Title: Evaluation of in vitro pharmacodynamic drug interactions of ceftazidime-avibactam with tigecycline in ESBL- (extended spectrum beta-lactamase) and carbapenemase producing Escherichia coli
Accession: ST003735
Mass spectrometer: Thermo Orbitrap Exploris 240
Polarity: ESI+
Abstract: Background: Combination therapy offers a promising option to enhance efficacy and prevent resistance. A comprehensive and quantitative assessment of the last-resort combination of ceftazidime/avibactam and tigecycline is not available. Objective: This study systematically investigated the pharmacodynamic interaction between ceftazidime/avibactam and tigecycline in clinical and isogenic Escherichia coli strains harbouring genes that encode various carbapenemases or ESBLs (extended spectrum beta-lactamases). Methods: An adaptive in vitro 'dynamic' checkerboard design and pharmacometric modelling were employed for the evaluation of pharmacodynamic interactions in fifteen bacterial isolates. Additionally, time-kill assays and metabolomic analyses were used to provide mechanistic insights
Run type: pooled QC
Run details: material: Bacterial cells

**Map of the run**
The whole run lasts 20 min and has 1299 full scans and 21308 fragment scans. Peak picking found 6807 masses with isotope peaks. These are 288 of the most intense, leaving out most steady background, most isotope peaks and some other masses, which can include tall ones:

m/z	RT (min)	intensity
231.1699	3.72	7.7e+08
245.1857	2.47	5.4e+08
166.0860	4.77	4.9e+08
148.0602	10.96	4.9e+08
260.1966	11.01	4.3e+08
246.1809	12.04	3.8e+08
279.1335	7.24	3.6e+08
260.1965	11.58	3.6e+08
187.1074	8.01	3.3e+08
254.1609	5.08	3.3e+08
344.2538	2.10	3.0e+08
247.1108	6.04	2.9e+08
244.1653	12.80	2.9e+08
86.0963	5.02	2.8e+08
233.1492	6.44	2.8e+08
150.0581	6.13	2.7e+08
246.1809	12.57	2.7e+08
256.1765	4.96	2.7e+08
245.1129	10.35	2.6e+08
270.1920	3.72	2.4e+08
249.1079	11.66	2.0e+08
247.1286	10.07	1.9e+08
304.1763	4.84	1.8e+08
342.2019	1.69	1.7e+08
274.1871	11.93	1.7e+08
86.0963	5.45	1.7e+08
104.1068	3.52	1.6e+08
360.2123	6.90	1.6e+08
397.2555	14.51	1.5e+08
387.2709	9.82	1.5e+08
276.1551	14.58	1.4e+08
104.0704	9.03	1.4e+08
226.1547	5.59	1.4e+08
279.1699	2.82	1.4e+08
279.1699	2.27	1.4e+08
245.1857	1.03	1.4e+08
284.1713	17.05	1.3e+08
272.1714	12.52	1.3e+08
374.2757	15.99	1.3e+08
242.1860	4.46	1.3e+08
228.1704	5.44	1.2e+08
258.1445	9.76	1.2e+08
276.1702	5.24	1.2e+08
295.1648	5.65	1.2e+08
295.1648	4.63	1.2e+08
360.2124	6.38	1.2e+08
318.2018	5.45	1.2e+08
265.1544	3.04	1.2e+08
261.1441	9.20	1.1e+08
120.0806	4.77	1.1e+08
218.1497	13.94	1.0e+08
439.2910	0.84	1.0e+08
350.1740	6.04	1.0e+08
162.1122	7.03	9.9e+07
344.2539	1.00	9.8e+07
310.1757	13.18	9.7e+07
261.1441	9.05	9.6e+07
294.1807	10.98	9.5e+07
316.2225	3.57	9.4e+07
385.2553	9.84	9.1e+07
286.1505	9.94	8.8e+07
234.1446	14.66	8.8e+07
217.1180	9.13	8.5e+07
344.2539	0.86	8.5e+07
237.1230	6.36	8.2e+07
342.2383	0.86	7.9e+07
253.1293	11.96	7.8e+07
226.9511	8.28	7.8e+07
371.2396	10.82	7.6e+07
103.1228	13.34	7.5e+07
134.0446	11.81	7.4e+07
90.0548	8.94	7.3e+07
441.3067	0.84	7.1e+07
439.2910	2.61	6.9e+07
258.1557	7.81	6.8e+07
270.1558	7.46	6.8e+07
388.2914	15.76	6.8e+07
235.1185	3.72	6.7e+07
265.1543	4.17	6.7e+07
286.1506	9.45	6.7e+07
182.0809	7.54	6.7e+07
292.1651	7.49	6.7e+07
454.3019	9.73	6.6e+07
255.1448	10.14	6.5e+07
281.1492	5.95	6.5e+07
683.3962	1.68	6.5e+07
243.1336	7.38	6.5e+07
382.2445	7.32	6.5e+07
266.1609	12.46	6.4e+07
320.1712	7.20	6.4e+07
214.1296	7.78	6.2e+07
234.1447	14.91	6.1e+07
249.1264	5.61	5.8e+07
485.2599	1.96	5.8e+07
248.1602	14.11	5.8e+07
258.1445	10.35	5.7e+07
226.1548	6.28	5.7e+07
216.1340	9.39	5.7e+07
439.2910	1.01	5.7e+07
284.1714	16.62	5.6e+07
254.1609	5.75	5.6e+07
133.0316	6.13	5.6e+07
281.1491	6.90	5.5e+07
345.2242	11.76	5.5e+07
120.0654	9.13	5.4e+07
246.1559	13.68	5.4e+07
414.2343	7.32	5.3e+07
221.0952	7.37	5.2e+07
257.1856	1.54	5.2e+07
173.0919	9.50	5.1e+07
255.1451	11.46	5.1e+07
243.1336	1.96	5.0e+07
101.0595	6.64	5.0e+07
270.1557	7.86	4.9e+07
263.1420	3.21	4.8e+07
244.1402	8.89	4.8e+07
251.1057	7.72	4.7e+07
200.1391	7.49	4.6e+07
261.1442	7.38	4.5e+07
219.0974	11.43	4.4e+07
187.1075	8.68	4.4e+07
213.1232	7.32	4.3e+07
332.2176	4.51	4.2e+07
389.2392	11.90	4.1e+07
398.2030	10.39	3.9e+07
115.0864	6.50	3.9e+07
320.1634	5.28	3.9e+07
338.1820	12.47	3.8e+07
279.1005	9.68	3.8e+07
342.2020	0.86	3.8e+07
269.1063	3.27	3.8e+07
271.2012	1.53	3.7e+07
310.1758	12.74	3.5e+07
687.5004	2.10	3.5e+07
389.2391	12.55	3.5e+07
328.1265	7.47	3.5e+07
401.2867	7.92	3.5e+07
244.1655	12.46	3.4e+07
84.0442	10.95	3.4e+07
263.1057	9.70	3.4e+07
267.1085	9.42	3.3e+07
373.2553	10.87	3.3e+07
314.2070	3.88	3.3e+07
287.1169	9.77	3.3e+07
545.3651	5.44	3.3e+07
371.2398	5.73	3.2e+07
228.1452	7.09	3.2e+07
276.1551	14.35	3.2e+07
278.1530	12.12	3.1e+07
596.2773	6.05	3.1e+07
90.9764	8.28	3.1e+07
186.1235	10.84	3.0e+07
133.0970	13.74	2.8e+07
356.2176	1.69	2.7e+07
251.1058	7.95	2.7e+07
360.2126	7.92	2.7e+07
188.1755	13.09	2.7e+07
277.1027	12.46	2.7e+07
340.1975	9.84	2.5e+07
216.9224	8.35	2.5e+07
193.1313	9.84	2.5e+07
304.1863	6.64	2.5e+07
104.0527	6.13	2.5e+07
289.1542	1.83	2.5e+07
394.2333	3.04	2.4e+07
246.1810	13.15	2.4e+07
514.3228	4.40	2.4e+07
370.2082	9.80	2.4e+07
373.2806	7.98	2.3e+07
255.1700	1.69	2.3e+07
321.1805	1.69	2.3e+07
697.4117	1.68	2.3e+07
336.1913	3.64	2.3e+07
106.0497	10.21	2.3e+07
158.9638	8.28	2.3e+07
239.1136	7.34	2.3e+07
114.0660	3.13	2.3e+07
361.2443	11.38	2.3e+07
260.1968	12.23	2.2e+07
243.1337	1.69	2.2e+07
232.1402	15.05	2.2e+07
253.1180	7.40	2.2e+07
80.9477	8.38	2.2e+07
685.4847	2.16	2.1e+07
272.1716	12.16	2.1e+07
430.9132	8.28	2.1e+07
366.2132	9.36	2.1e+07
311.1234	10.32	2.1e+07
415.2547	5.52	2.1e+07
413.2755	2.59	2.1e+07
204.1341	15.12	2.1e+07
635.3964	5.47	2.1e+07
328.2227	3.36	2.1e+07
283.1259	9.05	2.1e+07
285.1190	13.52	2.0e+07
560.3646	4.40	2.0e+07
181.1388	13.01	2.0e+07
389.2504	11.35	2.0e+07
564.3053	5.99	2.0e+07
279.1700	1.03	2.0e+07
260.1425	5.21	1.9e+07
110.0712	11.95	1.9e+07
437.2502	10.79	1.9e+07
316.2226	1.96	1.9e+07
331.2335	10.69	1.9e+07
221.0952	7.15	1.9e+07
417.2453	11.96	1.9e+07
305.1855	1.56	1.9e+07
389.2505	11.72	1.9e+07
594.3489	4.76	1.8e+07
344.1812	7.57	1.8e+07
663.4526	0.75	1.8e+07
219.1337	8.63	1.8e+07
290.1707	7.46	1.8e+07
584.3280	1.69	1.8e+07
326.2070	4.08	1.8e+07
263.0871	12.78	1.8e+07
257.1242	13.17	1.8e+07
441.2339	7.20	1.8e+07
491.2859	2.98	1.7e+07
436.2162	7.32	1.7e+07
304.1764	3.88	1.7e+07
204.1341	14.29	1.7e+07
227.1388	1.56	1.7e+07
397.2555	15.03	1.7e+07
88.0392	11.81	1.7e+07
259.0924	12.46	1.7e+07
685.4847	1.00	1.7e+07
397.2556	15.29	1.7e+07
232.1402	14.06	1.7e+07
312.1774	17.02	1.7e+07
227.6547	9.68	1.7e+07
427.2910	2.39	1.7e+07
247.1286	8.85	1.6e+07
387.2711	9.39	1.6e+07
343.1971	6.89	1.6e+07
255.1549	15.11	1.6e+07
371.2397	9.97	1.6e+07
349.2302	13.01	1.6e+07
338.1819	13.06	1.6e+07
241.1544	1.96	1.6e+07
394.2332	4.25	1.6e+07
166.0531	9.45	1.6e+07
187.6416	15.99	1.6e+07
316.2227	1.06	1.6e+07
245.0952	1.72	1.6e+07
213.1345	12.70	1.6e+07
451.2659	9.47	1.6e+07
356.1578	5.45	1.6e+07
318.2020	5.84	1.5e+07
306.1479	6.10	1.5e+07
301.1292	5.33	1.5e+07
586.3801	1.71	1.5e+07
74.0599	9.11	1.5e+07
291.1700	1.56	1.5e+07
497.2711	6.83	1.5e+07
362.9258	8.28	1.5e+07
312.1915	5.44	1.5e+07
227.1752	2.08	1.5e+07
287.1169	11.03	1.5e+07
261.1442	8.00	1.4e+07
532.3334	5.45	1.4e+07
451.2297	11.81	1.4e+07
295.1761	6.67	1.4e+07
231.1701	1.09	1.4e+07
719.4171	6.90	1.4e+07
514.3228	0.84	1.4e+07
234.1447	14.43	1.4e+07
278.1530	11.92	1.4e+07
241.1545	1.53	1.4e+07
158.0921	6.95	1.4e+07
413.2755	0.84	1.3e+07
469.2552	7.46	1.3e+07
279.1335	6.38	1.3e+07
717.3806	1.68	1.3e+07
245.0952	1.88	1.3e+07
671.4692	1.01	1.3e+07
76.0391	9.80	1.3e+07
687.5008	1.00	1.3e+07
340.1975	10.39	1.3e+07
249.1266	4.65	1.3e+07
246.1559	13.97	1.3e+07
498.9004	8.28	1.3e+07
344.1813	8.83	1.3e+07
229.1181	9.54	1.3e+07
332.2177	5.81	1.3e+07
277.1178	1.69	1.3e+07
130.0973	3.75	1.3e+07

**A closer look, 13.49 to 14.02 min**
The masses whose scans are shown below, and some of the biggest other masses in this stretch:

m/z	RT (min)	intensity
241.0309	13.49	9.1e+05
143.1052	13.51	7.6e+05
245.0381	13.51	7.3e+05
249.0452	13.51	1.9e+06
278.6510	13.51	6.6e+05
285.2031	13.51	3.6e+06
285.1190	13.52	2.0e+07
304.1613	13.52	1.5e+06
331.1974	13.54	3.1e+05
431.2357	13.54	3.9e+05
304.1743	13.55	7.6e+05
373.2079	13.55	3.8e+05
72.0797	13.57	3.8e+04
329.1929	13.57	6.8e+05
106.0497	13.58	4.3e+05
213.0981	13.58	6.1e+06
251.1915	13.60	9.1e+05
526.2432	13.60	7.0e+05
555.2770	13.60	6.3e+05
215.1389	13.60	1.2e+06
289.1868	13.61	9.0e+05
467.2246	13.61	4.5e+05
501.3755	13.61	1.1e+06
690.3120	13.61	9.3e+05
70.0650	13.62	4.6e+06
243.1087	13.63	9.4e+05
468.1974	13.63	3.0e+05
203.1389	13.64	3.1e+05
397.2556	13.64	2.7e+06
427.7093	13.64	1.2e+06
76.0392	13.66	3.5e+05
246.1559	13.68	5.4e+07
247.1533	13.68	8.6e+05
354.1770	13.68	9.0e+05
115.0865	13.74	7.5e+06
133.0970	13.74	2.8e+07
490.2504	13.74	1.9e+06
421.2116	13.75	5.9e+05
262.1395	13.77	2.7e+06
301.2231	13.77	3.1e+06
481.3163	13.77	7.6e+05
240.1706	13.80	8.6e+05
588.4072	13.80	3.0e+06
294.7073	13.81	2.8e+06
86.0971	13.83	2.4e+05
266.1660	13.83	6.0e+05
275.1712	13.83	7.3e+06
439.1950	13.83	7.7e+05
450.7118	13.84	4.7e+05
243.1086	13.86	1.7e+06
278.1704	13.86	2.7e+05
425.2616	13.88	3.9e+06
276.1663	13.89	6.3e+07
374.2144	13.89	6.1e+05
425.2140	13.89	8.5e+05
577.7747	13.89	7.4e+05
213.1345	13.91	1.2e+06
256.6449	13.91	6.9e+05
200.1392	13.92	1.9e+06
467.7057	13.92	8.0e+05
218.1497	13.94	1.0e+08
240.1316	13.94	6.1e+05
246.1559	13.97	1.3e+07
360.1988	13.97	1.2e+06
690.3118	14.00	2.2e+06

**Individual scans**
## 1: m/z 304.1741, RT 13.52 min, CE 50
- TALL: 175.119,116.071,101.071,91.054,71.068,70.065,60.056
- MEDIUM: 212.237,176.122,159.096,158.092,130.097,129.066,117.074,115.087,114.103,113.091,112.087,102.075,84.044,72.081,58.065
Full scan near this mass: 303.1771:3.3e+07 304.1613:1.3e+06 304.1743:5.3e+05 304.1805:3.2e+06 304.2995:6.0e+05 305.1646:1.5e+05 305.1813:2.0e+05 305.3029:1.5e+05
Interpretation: Small ions: 158.092 C6H12N3O2+, 130.097 C5H12N3O+, 129.066 C5H9N2O2+, 116.071 C5H10NO2+, 115.087 C5H11N2O+, 114.103 C5H12N3+, 112.087 C5H10N3+, 101.071 C4H9N2O+, 91.054 C7H7+, 84.044 C4H6NO+, 72.081 C4H10N+, 70.065 C4H8N+, 58.065 C3H8N+. Possible markers: 91.054 (benzyl or tropylium), 84.044 (glutamate or glutamine fragment), 70.065 (proline immonium). The spectrum may be mixed.

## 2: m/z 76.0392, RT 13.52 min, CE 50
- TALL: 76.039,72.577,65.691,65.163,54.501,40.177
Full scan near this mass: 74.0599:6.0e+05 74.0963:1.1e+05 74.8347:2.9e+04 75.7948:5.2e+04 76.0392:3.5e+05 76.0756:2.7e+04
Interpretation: Best ion formula, uncertain: C2H6NO2+. A better scan would help confirm this. Much of the strong signal is not assigned to this ion.

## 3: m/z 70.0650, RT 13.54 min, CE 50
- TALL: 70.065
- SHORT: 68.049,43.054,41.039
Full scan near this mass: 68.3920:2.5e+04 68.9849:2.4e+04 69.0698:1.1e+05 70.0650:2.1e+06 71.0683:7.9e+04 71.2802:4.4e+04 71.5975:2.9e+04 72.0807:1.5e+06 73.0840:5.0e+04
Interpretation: Ion formula C4H8N+; adduct and structure open. May be an in-source fragment. (p = 0.99).
Peak formulas, by exact mass:
  70.065: C4H8N+ (precursor)
  43.054: C3H7+ (loss of HCN)
  41.039: C3H5+ (loss of CH3N)

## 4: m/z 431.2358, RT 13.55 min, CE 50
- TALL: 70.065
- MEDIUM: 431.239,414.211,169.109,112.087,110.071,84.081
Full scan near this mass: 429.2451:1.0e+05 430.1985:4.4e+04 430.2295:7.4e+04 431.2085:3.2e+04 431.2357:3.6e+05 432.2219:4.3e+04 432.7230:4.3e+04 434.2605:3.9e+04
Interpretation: Tentative formulas, best first: C16H31N8O6+, score 0.21. Small ions: 112.087 C5H10N3+, 110.071 C5H8N3+, 84.081 C5H10N+, 70.065 C4H8N+. Possible markers: 84.081 (lysine or pipecolate immonium), 70.065 (proline immonium).

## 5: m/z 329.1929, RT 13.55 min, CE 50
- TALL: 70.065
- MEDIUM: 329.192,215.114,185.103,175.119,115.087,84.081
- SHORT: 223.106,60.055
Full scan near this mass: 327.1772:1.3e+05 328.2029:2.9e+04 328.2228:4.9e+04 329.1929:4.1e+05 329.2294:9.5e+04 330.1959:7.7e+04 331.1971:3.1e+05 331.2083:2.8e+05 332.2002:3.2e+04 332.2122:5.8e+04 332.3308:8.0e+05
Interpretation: [M+H]+ of C13H24N6O4; a weak lead is Pro-Arg-Gly, NC(N)=NCCCC(NC(=O)C1CCCN1)C(=O)NCC(=O)O or something close to it. (p = 0.68). Likely class: Polypeptides.
Peak formulas, by exact mass:
  329.192: C13H25N6O4+ (precursor)
  215.114: C8H15N4O3+
  185.103: C7H13N4O2+
  175.119: C6H15N4O2+
  115.087: C5H11N2O+
  84.081: C5H10N+
  70.065: C4H8N+

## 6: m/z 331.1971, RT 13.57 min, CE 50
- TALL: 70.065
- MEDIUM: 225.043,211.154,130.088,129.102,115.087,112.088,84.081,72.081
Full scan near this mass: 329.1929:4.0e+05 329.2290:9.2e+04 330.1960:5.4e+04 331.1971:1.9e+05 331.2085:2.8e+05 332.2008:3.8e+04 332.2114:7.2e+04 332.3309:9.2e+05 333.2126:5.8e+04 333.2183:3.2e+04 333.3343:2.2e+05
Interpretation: Ion C14H27N4O5+, likely [M+H]+ of C14H26N4O5; structure open. The call may need more than this one scan. (p = 0.70) The spectrum may be mixed.
Peak formulas, by exact mass:
  129.102: C6H13N2O+
  115.087: C5H11N2O+
  112.088: C5H10N3+
  84.081: C5H10N+
  72.081: C4H10N+
  70.065: C4H8N+

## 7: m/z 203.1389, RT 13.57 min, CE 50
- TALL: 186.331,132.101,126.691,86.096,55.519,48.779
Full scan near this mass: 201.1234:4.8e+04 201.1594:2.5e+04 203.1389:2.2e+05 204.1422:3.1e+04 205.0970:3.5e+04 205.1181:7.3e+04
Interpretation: Ion C9H19N2O3+, likely [M+H]+ of C9H18N2O3; structure open. Much of the strong signal is not assigned to this ion.

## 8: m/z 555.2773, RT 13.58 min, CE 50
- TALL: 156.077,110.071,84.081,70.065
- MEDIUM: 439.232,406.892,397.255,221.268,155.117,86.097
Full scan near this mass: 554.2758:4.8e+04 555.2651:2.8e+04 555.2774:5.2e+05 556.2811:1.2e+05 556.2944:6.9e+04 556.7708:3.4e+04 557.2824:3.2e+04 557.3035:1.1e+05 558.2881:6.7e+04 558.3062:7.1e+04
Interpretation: Small ions: 156.077 C6H10N3O2+, 110.071 C5H8N3+, 86.097 C5H12N+, 84.081 C5H10N+, 70.065 C4H8N+. Possible markers: 110.071 (histidine immonium), 84.081 (lysine or pipecolate immonium), 70.065 (proline immonium).

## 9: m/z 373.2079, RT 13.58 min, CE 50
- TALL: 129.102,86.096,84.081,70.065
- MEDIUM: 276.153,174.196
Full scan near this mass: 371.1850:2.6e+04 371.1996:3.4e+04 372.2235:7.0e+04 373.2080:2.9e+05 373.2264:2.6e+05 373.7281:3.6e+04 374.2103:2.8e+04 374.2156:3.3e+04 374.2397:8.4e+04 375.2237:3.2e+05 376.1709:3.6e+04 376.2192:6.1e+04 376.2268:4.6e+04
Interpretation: Best ion formula, uncertain: C16H29N4O6+. (p = 0.85).
Peak formulas, by exact mass:
  174.196: C9H24N3+
  129.102: C6H13N2O+
  86.096: C5H12N+
  84.081: C5H10N+
  70.065: C4H8N+

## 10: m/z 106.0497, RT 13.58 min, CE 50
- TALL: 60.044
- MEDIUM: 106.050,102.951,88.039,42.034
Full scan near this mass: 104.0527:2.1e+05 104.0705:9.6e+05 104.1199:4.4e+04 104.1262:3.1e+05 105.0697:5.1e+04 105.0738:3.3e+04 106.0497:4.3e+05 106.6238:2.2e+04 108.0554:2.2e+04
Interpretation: Likely SERINE, NC(CO)C(=O)O (C3H7NO3, [M+H]+). (p = 0.72). Likely class: Carboxylic acids and derivatives.
Peak formulas, by exact mass:
  106.050: C3H8NO3+ (precursor)
  88.039: C3H6NO2+ (loss of H2O)
  60.044: C2H6NO+ (loss of CH2O2)
  42.034: C2H4N+ (loss of CH2O2 + H2O)
Chance of each structure for C3H7NO3 [M+H]+:
  0.72 SERINE, NC(CO)C(=O)O
  0.28 none of these

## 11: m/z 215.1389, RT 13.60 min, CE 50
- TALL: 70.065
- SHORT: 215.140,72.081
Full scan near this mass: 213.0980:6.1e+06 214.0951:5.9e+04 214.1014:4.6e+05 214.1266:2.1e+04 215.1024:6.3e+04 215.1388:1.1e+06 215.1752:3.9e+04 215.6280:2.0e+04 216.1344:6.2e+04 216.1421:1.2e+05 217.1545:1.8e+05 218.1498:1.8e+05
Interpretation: Likely H-Pro-Val-OH, CC(C)C(NC(=O)C1CCCN1)C(=O)O or a close isomer (C10H18N2O3, [M+H]+). (p = 0.78). Likely class: Carboxylic acids and derivatives.
Peak formulas, by exact mass:
  215.140: C10H19N2O3+ (precursor)
  70.065: C4H8N+

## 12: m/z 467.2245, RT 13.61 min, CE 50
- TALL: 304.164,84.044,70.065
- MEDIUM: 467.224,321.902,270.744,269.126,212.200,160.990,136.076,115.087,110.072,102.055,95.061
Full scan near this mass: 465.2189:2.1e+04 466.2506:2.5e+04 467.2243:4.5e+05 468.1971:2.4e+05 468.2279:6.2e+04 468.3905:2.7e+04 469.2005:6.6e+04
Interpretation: [M+H]+ of C20H30N6O7; a weak lead is Arg-Glu-Tyr, NC(N)=NCCCC(N)C(=O)NC(CCC(=O)O)C(=O)NC(Cc1ccc(O)cc1)C(=O)O or something close to it. (p = 0.52). Likely class: Polypeptides.
Peak formulas, by exact mass:
  467.224: C20H31N6O7+ (precursor)
  304.164: C14H20N6O2+•
  269.126: C13H19NO5+•
  212.200: C13H26NO+
  136.076: C8H10NO+
  115.087: C5H11N2O+
  110.072: C5H8N3+
  102.055: C4H8NO2+
  95.061: C5H7N2+
  84.044: C4H6NO+
  70.065: C4H8N+
Chance of each structure for C20H30N6O7 [M+H]+:
  0.23 Arg-Glu-Tyr, NC(N)=NCCCC(N)C(=O)NC(CCC(=O)O)C(=O)NC(Cc1ccc(O)cc1)C(=O)O
  0.03 Glu-Arg-Tyr, NC(N)=NCCCC(NC(=O)C(N)CCC(=O)O)C(=O)NC(Cc1ccc(O)cc1)C(=O)O
  0.74 none of these

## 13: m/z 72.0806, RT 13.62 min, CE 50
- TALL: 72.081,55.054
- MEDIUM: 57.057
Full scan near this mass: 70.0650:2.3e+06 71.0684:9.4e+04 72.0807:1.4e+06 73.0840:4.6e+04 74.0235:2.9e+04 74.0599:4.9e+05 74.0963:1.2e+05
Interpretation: Ion formula C4H10N+; adduct and structure open. May be an in-source fragment. (p = 1.00).
Peak formulas, by exact mass:
  72.081: C4H10N+ (precursor)
  55.054: C4H7+ (loss of NH3)

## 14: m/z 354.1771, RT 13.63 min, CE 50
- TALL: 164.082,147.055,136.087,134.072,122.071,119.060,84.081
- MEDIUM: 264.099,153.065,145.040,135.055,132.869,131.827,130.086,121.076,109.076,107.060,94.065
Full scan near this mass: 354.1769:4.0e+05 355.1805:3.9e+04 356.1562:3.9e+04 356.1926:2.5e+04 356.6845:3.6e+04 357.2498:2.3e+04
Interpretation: Ion C15H24N5O5+, likely [M+H]+ of C15H23N5O5; structure open. (p = 0.74).
Peak formulas, by exact mass:
  164.082: C8H10N3O+
  153.065: C7H9N2O2+
  147.055: C8H7N2O+
  145.040: C8H5N2O+
  136.087: C7H10N3+
  135.055: C7H7N2O+
  134.072: C7H8N3+
  130.086: C6H12NO2+
  122.071: C6H8N3+
  121.076: C7H9N2+
  119.060: C7H7N2+
  109.076: C6H9N2+
  107.060: C6H7N2+
  94.065: C6H8N+
  84.081: C5H10N+

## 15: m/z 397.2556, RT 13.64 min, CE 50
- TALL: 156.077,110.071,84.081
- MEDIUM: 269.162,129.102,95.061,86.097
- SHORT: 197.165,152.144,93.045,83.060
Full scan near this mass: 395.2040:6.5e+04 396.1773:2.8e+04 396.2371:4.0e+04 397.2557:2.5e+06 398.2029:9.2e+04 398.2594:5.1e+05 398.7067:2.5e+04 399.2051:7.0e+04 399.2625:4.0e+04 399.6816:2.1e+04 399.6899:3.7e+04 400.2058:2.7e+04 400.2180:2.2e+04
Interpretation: [M+H]+ of C18H32N6O4; a weak lead is CC(C)CC(NC(=O)C(Cc1cnc[nH]1)NC(=O)C(N)CCCCN)C(=O)O or something close to it. (p = 0.53). Likely class: Polypeptides.
Peak formulas, by exact mass:
  156.077: C6H10N3O2+
  152.144: C10H18N+
  129.102: C6H13N2O+
  110.071: C5H8N3+
  95.061: C5H7N2+
  86.097: C5H12N+
  84.081: C5H10N+
  83.060: C4H7N2+

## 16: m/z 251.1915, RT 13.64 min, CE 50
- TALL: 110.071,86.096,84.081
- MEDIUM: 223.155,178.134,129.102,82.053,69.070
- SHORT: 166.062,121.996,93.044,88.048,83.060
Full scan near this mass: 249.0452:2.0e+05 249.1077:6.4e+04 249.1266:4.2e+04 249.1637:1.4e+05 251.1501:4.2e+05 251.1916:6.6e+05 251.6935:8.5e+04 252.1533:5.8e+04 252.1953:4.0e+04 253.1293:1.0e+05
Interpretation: Small ions: 86.096 C5H12N+. Possible markers: 86.096 (leucine or isoleucine immonium).

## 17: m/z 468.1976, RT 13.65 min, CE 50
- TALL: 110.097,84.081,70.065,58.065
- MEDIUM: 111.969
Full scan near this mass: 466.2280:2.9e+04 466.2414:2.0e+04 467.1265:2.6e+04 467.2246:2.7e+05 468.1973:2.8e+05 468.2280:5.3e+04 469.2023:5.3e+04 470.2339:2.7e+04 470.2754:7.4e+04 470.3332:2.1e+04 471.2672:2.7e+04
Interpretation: Best ion formula, uncertain: C25H31ClN5S+. (p = 0.64).
Peak formulas, by exact mass:
  110.097: C7H12N+
  84.081: C5H10N+
  70.065: C4H8N+
  58.065: C3H8N+
Chance of each structure for C25H32ClN5OS [M+H-H2O]+:
  0.38 Imiclopazine, CN1CCN(CCN2CCN(CCCN3c4ccccc4Sc4ccc(Cl)cc43)CC2)C1=O
  0.62 none of these

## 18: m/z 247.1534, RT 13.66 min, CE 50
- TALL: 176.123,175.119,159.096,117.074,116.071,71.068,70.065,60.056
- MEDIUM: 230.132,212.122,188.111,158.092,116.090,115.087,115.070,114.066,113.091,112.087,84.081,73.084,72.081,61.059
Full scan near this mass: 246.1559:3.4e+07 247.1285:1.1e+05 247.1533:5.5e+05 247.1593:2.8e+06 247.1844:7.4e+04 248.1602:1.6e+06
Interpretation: Small ions: 115.087 C5H11N2O+, 114.066 C4H8N3O+, 84.081 C5H10N+, 72.081 C4H10N+, 70.065 C4H8N+. Possible markers: 70.065 (proline immonium). The spectrum may be mixed.

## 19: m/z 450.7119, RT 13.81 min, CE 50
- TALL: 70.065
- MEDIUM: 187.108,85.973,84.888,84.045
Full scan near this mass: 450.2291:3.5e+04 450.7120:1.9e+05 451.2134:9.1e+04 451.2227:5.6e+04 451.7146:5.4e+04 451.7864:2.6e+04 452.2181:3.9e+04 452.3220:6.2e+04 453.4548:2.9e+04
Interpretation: Small ions: 84.045 C4H6NO+, 70.065 C4H8N+. Possible markers: 84.045 (glutamate or glutamine fragment), 70.065 (proline immonium).

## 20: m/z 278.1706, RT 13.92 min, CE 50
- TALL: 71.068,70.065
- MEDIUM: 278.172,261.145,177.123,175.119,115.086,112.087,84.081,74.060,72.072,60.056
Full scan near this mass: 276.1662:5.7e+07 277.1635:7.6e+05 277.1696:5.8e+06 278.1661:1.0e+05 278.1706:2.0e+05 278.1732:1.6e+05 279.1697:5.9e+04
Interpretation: Best ion formula, uncertain: C11H24N3O5+. Another ion of the same compound would help confirm this. (p = 0.78) The spectrum may be mixed.
Peak formulas, by exact mass:
  278.172: C11H24N3O5+ (precursor)
  261.145: C11H21N2O5+ (loss of NH3)
  177.123: C7H17N2O3+
  115.086: C5H11N2O+
  112.087: C5H10N3+
  84.081: C5H10N+
  74.060: C3H8NO+
  70.065: C4H8N+

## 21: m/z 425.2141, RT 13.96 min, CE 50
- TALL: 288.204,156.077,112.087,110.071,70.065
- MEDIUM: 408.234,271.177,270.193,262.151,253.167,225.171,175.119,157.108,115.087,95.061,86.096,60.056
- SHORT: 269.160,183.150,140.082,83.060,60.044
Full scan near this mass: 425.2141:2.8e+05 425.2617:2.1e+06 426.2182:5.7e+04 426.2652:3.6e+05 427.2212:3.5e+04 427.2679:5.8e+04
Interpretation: Ion C18H29N6O6+, likely [M+H]+ of C18H28N6O6; structure open. (p = 0.93).
Peak formulas, by exact mass:
  288.204: C12H26N5O3+
  269.160: C12H21N4O3+
  262.151: C9H20N5O4+
  225.171: C11H21N4O+
  183.150: C10H19N2O+
  175.119: C6H15N4O2+
  157.108: C6H13N4O+
  156.077: C6H10N3O2+
  140.082: C6H10N3O+
  115.087: C5H11N2O+
  112.087: C5H10N3+
  110.071: C5H8N3+
  95.061: C5H7N2+
  86.096: C5H12N+
  70.065: C4H8N+
  60.044: C2H6NO+

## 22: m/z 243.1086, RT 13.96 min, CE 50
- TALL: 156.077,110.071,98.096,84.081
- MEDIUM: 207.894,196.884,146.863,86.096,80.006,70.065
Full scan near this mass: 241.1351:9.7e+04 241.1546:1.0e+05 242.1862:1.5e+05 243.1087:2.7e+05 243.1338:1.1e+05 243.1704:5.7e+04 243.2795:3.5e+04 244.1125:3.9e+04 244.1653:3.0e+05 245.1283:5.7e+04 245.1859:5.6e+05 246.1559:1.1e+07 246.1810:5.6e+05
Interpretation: Ion formula C9H15N4O4+; adduct and structure open. (p = 0.99). Likely class: Carboxylic acids and derivatives.
Peak formulas, by exact mass:
  156.077: C6H10N3O2+ (loss of C3H5NO2)
  110.071: C5H8N3+
  98.096: C6H12N+
  86.096: C5H12N+
  84.081: C5H10N+
  70.065: C4H8N+

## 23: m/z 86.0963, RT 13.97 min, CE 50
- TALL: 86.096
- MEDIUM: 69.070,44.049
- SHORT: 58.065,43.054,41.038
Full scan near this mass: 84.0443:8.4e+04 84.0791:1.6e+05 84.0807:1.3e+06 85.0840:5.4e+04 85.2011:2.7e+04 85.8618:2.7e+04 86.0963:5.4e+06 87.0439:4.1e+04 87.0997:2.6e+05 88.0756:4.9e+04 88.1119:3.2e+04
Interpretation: Ion formula C5H12N+; adduct and structure open. (p = 1.00).
Peak formulas, by exact mass:
  86.096: C5H12N+ (precursor)
  69.070: C5H9+ (loss of NH3)
  58.065: C3H8N+ (loss of C2H4)
  44.049: C2H6N+ (loss of C3H6)
  43.054: C3H7+ (loss of C2H5N)
  41.038: C3H5+ (loss of C2H7N)

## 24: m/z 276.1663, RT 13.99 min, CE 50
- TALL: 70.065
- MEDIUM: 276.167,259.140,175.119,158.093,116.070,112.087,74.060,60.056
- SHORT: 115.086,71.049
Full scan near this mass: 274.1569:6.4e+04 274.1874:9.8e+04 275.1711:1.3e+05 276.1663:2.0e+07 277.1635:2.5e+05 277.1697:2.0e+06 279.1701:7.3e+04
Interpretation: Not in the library, but it fragments like Valylarginine (CC(C)C(N)C(=O)NC(CCCN=C(N)N)C(=O)O) offset by +1.9793 = +O -CH2. Formula C10H21N5O4, [M+H]+. Treat the relationship as a lead only.
Peak formulas, by exact mass:
  276.167: C10H22N5O4+ (precursor)
  259.140: C10H19N4O4+ (loss of NH3)
  175.119: C6H15N4O2+
  158.093: C6H12N3O2+
  116.070: C5H10NO2+
  115.086: C5H11N2O+
  112.087: C5H10N3+
  74.060: C3H8NO+
  70.065: C4H8N+

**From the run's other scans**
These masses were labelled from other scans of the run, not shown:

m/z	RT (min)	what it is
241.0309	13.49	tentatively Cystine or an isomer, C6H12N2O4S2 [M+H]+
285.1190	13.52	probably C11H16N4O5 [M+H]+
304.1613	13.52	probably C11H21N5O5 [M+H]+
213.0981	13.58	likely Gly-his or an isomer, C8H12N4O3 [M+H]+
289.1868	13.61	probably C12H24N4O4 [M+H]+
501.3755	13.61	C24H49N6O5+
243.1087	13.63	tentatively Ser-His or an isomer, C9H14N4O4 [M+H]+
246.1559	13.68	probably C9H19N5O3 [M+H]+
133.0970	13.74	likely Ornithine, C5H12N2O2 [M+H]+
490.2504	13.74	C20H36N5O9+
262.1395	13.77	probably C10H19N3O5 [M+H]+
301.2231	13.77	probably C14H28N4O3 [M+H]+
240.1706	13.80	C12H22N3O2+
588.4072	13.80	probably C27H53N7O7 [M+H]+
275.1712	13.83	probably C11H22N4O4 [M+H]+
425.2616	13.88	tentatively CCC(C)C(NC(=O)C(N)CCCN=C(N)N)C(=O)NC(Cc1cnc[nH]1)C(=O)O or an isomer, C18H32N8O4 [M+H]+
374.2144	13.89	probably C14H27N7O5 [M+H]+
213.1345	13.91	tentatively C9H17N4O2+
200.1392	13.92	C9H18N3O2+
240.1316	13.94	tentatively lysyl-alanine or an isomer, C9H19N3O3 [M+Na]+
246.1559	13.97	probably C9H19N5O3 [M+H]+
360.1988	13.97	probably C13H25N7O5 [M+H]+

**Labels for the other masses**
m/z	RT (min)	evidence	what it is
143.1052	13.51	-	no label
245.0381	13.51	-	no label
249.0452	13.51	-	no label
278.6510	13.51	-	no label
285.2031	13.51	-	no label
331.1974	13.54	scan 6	probably C14H26N4O5 [M+H]+ (the spectrum may be mixed)
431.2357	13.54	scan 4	no label
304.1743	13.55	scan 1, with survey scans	probably an isotope peak of 303.1772
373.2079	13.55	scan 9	tentatively C16H29N4O6+
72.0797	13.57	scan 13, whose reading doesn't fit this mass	no label
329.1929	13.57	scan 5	tentatively Pro-Arg-Gly or an isomer, C13H24N6O4 [M+H]+
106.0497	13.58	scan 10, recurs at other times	likely SERINE, C3H7NO3 [M+H]+ (perhaps background, or a peak's tail)
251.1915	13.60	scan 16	no label
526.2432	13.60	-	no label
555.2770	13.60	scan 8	no label
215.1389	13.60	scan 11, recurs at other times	likely H-Pro-Val-OH or an isomer, C10H18N2O3 [M+H]+ (perhaps background, or a peak's tail)
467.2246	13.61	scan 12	tentatively Arg-Glu-Tyr or an isomer, C20H30N6O7 [M+H]+
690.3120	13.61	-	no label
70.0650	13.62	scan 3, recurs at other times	C4H8N+ (perhaps background, or a peak's tail)
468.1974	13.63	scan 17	tentatively C25H31ClN5S+
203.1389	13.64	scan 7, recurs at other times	probably C9H18N2O3 [M+H]+ (the spectrum may be mixed) (perhaps background, or a peak's tail)
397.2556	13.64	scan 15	tentatively CC(C)CC(NC(=O)C(Cc1cnc[nH]1)NC(=O)C(N)CCCCN)C(=O)O or an isomer, C18H32N6O4 [M+H]+
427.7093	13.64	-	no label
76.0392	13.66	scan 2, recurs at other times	tentatively C2H6NO2+ (the spectrum may be mixed) (perhaps background, or a peak's tail)
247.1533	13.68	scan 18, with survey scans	probably an isotope peak of 246.1559
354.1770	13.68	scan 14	probably C15H23N5O5 [M+H]+
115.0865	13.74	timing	probably [M+H-H2O]+ of the molecule that gives 133.0970 (likely Ornithine)
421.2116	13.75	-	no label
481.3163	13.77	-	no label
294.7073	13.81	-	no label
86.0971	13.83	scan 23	C5H12N+
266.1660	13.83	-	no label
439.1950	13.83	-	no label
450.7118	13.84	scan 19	no label
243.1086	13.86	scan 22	C9H15N4O4+
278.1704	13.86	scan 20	tentatively C11H24N3O5+ (the spectrum may be mixed)
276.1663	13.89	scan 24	probably C10H21N5O4 [M+H]+
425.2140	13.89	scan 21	probably C18H28N6O6 [M+H]+
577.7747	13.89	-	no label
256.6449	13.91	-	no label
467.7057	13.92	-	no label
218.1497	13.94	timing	probably [M+H]+ of the molecule that gives 240.1316 (tentatively lysyl-alanine or an isomer)
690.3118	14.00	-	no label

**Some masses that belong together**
- At 13.74 min, 2 masses probably come from one molecule, likely Ornithine (C5H12N2O2): 133.0970 [M+H]+ and 115.0865 [M+H-H2O]+.
- At 13.94 min, 2 masses probably come from one molecule, tentatively lysyl-alanine or an isomer (C9H19N3O3): 240.1316 [M+Na]+ and 218.1497 [M+H]+.